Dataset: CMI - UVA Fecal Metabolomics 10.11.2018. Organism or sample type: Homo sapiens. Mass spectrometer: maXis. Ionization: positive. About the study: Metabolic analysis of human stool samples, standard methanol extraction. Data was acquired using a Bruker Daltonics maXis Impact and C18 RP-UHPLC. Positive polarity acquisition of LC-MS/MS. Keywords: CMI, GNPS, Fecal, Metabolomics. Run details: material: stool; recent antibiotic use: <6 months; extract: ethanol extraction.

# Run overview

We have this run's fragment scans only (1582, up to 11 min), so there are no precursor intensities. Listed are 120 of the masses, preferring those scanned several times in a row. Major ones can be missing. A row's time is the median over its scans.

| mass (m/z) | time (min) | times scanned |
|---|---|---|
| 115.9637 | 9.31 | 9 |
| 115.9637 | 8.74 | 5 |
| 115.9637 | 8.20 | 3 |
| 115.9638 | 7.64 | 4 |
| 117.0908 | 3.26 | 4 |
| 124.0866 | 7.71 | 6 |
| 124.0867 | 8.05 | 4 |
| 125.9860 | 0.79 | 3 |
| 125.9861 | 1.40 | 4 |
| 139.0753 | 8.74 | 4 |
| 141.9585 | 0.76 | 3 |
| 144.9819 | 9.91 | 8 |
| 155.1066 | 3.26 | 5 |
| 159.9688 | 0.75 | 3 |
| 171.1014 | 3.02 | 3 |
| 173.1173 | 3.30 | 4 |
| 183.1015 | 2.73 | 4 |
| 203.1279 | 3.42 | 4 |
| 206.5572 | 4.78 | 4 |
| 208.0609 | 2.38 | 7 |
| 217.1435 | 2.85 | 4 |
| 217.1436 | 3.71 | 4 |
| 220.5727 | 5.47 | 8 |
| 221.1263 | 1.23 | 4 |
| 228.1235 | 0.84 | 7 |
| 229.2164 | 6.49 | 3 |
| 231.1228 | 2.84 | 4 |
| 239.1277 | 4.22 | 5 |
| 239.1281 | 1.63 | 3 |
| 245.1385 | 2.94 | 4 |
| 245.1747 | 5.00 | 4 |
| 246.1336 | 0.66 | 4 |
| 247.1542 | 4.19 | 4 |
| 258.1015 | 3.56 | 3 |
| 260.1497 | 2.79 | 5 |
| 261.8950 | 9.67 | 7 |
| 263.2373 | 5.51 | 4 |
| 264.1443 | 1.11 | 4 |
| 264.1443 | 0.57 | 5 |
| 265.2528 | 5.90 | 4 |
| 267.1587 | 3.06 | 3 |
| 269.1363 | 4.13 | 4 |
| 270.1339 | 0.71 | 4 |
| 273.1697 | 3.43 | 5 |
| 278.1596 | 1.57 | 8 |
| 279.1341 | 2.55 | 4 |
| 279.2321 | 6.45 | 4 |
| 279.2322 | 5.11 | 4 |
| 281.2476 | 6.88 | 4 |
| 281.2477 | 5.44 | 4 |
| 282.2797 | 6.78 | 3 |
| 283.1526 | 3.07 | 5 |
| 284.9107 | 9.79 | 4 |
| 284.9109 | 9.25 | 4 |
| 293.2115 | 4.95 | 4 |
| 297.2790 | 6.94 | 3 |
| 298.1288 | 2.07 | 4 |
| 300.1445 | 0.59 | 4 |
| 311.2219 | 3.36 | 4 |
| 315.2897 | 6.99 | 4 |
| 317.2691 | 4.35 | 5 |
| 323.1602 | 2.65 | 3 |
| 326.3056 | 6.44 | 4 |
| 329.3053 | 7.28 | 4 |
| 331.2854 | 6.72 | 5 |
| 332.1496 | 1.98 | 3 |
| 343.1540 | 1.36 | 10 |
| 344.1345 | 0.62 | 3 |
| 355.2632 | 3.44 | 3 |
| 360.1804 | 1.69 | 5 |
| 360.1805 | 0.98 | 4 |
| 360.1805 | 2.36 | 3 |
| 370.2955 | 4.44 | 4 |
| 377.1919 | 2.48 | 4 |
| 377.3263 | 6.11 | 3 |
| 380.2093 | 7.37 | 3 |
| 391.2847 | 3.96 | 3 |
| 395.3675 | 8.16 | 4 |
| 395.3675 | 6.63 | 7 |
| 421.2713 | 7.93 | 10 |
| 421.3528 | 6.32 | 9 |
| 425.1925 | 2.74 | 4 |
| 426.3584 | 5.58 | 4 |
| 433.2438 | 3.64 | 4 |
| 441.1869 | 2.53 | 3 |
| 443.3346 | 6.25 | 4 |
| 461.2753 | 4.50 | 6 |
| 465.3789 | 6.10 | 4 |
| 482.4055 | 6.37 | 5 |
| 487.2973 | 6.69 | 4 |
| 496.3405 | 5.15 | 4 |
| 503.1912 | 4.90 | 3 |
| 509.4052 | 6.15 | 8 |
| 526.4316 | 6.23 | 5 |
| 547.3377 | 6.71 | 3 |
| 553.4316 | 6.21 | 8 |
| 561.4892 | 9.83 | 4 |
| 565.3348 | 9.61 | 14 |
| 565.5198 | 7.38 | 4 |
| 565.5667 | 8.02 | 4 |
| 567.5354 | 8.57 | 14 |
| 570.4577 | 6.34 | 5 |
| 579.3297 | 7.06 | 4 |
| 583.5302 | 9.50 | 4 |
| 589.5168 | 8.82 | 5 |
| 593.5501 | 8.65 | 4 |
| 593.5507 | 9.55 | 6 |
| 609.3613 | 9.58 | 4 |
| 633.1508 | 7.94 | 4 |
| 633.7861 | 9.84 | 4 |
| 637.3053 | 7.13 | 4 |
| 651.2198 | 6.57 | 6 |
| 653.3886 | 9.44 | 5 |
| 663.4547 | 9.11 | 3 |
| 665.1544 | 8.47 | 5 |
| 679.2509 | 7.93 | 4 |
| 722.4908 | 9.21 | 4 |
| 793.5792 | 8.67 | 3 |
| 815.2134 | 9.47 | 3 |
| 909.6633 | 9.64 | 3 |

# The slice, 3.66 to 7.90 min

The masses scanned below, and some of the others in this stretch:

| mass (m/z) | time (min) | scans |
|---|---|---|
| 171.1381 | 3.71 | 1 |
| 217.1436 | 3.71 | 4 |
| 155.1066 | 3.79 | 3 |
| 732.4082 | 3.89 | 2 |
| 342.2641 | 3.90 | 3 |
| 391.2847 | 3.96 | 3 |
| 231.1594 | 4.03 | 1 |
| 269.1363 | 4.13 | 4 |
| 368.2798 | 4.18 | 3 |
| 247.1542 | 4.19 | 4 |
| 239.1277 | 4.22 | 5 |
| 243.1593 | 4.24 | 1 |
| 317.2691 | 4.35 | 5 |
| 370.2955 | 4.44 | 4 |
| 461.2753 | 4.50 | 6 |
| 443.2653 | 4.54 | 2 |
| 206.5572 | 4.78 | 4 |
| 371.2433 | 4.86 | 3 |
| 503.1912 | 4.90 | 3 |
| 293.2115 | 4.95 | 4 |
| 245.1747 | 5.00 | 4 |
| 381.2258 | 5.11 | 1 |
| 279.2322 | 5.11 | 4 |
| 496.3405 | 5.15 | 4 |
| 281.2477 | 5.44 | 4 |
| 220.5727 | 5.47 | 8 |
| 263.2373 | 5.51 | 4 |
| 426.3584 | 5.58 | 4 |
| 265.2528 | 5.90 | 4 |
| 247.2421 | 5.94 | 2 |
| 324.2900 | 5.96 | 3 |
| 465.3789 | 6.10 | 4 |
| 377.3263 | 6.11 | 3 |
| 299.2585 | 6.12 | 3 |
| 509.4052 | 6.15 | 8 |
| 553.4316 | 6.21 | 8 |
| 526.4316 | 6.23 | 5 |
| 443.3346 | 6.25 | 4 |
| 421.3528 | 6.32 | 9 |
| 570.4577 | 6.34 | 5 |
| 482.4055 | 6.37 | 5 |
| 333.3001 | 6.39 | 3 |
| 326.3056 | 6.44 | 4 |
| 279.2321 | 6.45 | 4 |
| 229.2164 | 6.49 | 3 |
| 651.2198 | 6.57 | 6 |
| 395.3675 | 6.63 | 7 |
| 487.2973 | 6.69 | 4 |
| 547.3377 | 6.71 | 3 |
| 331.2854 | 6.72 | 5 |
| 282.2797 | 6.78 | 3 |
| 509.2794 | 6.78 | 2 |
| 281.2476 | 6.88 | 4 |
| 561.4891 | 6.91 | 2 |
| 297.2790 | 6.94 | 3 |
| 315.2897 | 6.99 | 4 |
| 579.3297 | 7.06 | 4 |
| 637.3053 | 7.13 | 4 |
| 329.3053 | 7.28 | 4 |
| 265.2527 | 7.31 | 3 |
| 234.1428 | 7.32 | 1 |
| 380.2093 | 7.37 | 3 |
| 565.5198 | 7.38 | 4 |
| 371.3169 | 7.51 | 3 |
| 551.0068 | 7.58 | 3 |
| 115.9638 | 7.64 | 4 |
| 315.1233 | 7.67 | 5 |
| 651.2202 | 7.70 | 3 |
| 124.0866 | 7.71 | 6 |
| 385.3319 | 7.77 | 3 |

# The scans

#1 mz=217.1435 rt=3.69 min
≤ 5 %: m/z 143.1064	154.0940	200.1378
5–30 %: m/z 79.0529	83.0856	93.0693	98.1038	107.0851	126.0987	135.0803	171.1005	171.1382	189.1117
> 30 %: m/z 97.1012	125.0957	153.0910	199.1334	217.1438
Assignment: Composition C11H21O4+; not identified further. Confidence 1.00.

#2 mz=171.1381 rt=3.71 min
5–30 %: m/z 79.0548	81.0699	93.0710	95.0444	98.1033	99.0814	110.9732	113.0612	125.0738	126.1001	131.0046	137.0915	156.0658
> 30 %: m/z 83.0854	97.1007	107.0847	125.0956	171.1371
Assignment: Composition C10H19O2+; not identified further. May be an in-source fragment. Confidence 0.98.

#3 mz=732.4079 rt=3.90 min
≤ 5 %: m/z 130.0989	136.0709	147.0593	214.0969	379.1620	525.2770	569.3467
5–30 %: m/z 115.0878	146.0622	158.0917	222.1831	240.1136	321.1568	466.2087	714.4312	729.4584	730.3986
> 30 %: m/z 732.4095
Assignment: Low-mass fragments fit 158.0917 C6H12N3O2+. No confident formula. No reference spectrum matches.

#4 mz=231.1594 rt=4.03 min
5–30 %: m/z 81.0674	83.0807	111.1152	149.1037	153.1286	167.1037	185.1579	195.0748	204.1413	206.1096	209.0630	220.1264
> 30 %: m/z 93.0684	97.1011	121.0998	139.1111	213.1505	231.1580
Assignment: Composition C12H23O4+; not identified further.

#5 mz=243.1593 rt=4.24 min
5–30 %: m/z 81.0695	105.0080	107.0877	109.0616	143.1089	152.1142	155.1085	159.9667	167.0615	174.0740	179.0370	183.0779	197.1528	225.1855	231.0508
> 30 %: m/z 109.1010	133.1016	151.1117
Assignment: Composition C13H23O4+; not identified further. Confidence 0.99.

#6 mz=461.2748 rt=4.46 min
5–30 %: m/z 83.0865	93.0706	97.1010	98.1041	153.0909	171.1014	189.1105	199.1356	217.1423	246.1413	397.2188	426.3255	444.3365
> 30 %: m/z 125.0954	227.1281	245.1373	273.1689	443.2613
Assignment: Likely formula C23H40O9 ([M+H]+, ion C23H41O9+). Confidence 0.96.

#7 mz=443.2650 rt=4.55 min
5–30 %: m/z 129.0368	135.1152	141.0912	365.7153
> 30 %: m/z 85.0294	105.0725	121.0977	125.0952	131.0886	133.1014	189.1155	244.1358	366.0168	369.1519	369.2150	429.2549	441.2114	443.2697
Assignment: Low-mass fragments fit 141.0912 C8H13O2+, 133.1014 C10H13+. No confident formula. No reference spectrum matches.

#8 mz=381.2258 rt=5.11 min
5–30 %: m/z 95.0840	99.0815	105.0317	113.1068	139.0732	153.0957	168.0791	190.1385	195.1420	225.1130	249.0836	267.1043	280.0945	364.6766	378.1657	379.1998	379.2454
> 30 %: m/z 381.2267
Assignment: Low-mass fragments fit 113.1068 C6H13N2+. No confident formula. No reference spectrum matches.

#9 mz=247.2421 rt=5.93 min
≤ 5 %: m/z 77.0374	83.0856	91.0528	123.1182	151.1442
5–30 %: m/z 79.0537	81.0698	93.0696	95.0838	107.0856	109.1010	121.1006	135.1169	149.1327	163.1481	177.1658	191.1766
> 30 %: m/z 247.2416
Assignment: Composition C18H31+; not identified further. Confidence 1.00.

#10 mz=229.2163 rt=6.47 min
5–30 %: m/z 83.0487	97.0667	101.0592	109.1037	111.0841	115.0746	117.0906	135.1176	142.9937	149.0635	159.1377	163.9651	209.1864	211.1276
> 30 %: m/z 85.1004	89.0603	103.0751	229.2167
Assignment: Composition C14H29O2+; not identified further. Confidence 0.99. Class: Fatty Acyls.
Possible structures for C14H28O2 [M+H]+ (probability): Myristic acid, CCCCCCCCCCCCCC(=O)O (26%) | Ethyl dodecanoate, CCCCCCCCCCCC(=O)OCC (17%) | Methyl tridecanoate, CCCCCCCCCCCCC(=O)OC (8%) | something else (49%)

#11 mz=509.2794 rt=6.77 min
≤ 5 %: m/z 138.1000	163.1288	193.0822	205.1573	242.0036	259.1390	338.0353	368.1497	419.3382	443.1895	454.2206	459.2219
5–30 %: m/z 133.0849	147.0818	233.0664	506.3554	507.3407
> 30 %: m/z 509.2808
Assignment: Tentative composition C29H43NaO4P+. This ion alone may not settle the call.

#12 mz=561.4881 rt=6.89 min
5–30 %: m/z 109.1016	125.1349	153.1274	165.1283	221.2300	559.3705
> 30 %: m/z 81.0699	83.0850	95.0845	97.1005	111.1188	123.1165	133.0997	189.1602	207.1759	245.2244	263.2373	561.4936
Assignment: Low-mass fragments fit 123.1165 C9H15+, 109.1016 C8H13+, 97.1005 C7H13+, 83.0850 C6H11+, 81.0699 C6H9+. No confident formula. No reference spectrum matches.

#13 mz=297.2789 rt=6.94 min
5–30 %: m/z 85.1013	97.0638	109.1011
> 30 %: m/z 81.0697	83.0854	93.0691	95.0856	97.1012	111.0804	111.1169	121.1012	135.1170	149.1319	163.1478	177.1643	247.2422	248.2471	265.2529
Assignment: Composition C19H37O2+; not identified further. Confidence 1.00. Class: Fatty Acyls.

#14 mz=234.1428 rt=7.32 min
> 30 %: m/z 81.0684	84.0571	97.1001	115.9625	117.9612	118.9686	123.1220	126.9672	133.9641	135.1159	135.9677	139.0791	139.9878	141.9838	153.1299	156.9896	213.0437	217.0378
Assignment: No confident formula. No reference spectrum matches.

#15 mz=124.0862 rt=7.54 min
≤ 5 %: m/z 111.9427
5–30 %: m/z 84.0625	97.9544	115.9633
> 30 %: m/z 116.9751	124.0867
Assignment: Reads as inorganic or metal-containing ion. This scan alone may not settle the call. Confidence 0.70.

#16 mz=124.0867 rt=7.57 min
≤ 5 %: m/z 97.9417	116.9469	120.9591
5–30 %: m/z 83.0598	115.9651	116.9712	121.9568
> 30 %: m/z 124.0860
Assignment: Composition C6H10N3+; not identified further. This scan alone may not settle the call.

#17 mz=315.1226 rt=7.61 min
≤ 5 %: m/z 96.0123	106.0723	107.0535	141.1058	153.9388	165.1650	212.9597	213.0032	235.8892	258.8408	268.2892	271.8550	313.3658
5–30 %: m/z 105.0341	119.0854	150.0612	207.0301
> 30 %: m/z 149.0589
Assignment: [M+H]+ of C18H18O5; a weak lead is Diethylene glycol dibenzoate, O=C(OCCOCCOC(=O)c1ccccc1)c1ccccc1 or something close to it. This scan alone may not settle the call. Confidence 0.62.
Possible structures for C18H18O5 [M+H]+ (probability): Diethylene glycol dibenzoate, O=C(OCCOCCOC(=O)c1ccccc1)c1ccccc1 (46%) | something else (54%)

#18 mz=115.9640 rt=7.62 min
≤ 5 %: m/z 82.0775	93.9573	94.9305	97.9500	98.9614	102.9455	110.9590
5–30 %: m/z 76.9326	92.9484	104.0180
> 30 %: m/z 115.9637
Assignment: Reads as inorganic or metal-containing ion. Confidence 0.80.

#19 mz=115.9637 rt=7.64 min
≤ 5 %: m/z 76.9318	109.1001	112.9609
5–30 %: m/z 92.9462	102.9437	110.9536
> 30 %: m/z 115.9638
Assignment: Reads as inorganic or metal-containing ion. Confidence 0.80.

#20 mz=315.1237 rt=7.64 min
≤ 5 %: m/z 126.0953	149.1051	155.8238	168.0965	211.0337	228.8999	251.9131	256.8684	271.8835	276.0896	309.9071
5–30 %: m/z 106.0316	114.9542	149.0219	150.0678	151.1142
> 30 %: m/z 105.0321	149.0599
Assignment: [M+H]+ of C18H18O5; a weak lead is Diethylene glycol dibenzoate, O=C(OCCOCCOC(=O)c1ccccc1)c1ccccc1 or something close to it. This scan alone may not settle the call. Confidence 0.69.
Possible structures for C18H18O5 [M+H]+ (probability): Diethylene glycol dibenzoate, O=C(OCCOCCOC(=O)c1ccccc1)c1ccccc1 (40%) | something else (60%)

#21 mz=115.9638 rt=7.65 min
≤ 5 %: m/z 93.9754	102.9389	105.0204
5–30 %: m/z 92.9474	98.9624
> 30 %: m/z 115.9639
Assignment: Reads as inorganic or metal-containing ion. Confidence 0.65.

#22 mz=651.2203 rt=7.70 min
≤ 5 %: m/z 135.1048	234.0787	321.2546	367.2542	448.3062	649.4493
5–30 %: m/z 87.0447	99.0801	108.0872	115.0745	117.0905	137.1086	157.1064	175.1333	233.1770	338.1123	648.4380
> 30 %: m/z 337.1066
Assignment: Tentative composition C36H36NaO10+. Confidence 0.76.

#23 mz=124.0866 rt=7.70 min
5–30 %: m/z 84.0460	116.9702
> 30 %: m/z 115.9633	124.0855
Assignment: Composition C6H10N3+; not identified further. This scan alone may not settle the call.

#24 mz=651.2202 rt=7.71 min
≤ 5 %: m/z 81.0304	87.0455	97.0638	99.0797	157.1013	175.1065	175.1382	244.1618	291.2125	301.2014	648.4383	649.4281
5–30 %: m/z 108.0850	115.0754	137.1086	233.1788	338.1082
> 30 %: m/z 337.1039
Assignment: Tentative composition C36H36NaO10+. Confidence 0.69.

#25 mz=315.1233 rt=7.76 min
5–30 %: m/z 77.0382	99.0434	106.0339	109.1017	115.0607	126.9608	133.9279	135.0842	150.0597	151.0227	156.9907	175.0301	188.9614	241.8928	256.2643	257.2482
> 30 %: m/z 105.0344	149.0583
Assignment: Composition C18H19O5+; not identified further.

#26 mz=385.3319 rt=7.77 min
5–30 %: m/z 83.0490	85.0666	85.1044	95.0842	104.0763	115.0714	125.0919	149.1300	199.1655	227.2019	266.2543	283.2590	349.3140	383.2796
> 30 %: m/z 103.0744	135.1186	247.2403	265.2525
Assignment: Tentative composition C23H45O4+. Much of the strong signal is not assigned to this ion.

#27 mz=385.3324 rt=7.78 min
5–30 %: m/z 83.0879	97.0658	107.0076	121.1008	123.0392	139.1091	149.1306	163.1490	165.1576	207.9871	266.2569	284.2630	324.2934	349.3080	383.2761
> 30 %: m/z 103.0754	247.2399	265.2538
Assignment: Composition C23H45O4+; not identified further. This scan alone may not settle the call.

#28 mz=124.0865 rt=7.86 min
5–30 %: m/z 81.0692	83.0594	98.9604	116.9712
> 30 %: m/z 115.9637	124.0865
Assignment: Composition C6H10N3+; not identified further. This scan alone may not settle the call.

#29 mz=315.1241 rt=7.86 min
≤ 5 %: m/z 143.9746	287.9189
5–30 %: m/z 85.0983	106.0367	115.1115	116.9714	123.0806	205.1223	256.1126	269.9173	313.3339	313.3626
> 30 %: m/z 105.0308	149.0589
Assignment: Likely Diethylene glycol dibenzoate, O=C(OCCOCCOC(=O)c1ccccc1)c1ccccc1 or a close isomer (C18H18O5, [M+H]+). Confidence 0.84.
Possible structures for C18H18O5 [M+H]+ (probability): Diethylene glycol dibenzoate, O=C(OCCOCCOC(=O)c1ccccc1)c1ccccc1 (42%) | something else (58%)

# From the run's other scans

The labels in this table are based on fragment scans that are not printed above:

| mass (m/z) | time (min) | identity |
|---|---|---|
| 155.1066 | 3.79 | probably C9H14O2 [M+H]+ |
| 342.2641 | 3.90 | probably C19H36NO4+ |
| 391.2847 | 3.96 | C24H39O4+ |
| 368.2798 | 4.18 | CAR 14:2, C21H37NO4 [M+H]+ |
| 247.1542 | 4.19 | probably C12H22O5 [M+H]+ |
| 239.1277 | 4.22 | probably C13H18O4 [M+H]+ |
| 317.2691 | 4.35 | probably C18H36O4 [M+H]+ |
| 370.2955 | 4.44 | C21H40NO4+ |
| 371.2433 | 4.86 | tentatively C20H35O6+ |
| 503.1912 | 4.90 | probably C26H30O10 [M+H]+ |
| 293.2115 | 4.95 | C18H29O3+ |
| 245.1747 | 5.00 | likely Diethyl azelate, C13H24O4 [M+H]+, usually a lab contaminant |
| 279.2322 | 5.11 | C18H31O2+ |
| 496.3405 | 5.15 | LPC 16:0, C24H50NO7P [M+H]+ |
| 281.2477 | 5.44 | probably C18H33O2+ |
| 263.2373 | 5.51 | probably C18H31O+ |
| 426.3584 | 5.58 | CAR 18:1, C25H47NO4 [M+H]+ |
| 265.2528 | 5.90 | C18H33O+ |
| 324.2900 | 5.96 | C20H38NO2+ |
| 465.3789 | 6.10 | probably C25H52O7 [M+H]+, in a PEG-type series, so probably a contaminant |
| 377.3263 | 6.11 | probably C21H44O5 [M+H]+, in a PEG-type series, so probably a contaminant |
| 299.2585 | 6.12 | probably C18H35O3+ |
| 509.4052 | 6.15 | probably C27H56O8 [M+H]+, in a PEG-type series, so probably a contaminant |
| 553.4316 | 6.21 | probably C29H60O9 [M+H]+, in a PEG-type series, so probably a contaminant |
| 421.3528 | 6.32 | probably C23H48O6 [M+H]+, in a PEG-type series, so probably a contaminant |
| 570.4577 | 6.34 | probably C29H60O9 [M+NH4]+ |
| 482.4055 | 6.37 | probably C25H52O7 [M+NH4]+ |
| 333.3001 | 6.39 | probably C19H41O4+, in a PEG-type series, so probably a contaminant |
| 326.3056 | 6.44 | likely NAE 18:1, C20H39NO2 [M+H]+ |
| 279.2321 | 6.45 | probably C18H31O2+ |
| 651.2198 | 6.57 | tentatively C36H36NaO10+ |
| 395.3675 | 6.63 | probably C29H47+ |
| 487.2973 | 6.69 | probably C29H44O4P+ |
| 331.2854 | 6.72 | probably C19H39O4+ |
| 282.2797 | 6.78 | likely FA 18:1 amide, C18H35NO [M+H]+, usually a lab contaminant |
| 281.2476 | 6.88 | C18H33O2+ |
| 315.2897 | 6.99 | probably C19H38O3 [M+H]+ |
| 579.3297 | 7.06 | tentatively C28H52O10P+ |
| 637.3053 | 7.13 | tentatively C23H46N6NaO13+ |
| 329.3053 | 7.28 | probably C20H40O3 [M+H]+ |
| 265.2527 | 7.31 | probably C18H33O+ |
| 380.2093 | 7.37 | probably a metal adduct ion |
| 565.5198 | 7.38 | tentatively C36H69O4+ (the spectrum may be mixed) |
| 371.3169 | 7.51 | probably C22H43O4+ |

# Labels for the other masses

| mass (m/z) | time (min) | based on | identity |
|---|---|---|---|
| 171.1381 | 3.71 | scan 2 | probably C10H19O2+ |
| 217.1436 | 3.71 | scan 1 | C11H21O4+ |
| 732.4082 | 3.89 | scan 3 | unlabelled |
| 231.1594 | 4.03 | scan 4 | probably C12H23O4+ |
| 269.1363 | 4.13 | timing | probably [M+Na]+ of the molecule that gives 247.1542 (C12H22O5) |
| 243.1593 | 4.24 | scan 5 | C13H23O4+ |
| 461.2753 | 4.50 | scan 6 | probably C23H40O9 [M+H]+ |
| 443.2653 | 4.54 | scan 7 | unlabelled |
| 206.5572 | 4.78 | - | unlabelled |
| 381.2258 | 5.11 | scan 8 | unlabelled |
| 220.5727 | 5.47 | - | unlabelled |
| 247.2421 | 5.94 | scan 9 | C18H31+ |
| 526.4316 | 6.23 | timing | probably [M+NH4]+ of the molecule that gives 509.4052 (C27H56O8), in a PEG-type series, so probably a contaminant |
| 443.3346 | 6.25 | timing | probably [M+Na]+ of the molecule that gives 421.3528 (C23H48O6), in a PEG-type series, so probably a contaminant |
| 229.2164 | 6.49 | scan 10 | C14H29O2+ |
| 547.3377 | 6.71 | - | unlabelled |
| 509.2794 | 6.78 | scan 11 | tentatively C29H43NaO4P+ |
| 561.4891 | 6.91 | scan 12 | unlabelled |
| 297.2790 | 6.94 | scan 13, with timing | probably [M+H-H2O]+ of the molecule that gives 315.2897 (C19H38O3) |
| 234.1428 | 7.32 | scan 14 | unlabelled |
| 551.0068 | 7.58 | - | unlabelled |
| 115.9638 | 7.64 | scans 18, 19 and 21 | probably an inorganic or metal-containing ion |
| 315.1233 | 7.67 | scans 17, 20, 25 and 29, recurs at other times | likely Diethylene glycol dibenzoate or an isomer, C18H18O5 [M+H]+, usually a lab contaminant (perhaps background, or a peak's tail) |
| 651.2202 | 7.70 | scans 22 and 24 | tentatively C36H36NaO10+ |
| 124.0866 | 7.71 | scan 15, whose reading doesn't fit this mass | unlabelled |
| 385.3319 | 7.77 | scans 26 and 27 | tentatively C23H45O4+ (the spectrum may be mixed) |

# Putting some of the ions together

- At 4.19 min, 2 masses probably come from one molecule, C12H22O5: 247.1542 [M+H]+ and 269.1363 [M+Na]+.
- At 6.15 min, 2 masses probably come from one molecule, C27H56O8, in a PEG-type series, so probably a contaminant: 509.4052 [M+H]+ and 526.4316 [M+NH4]+.
- At 6.32 min, 2 masses probably come from one molecule, C23H48O6, in a PEG-type series, so probably a contaminant: 421.3528 [M+H]+ and 443.3346 [M+Na]+.
- At 6.99 min, 2 masses probably come from one molecule, C19H38O3: 315.2897 [M+H]+ and 297.2790 [M+H-H2O]+.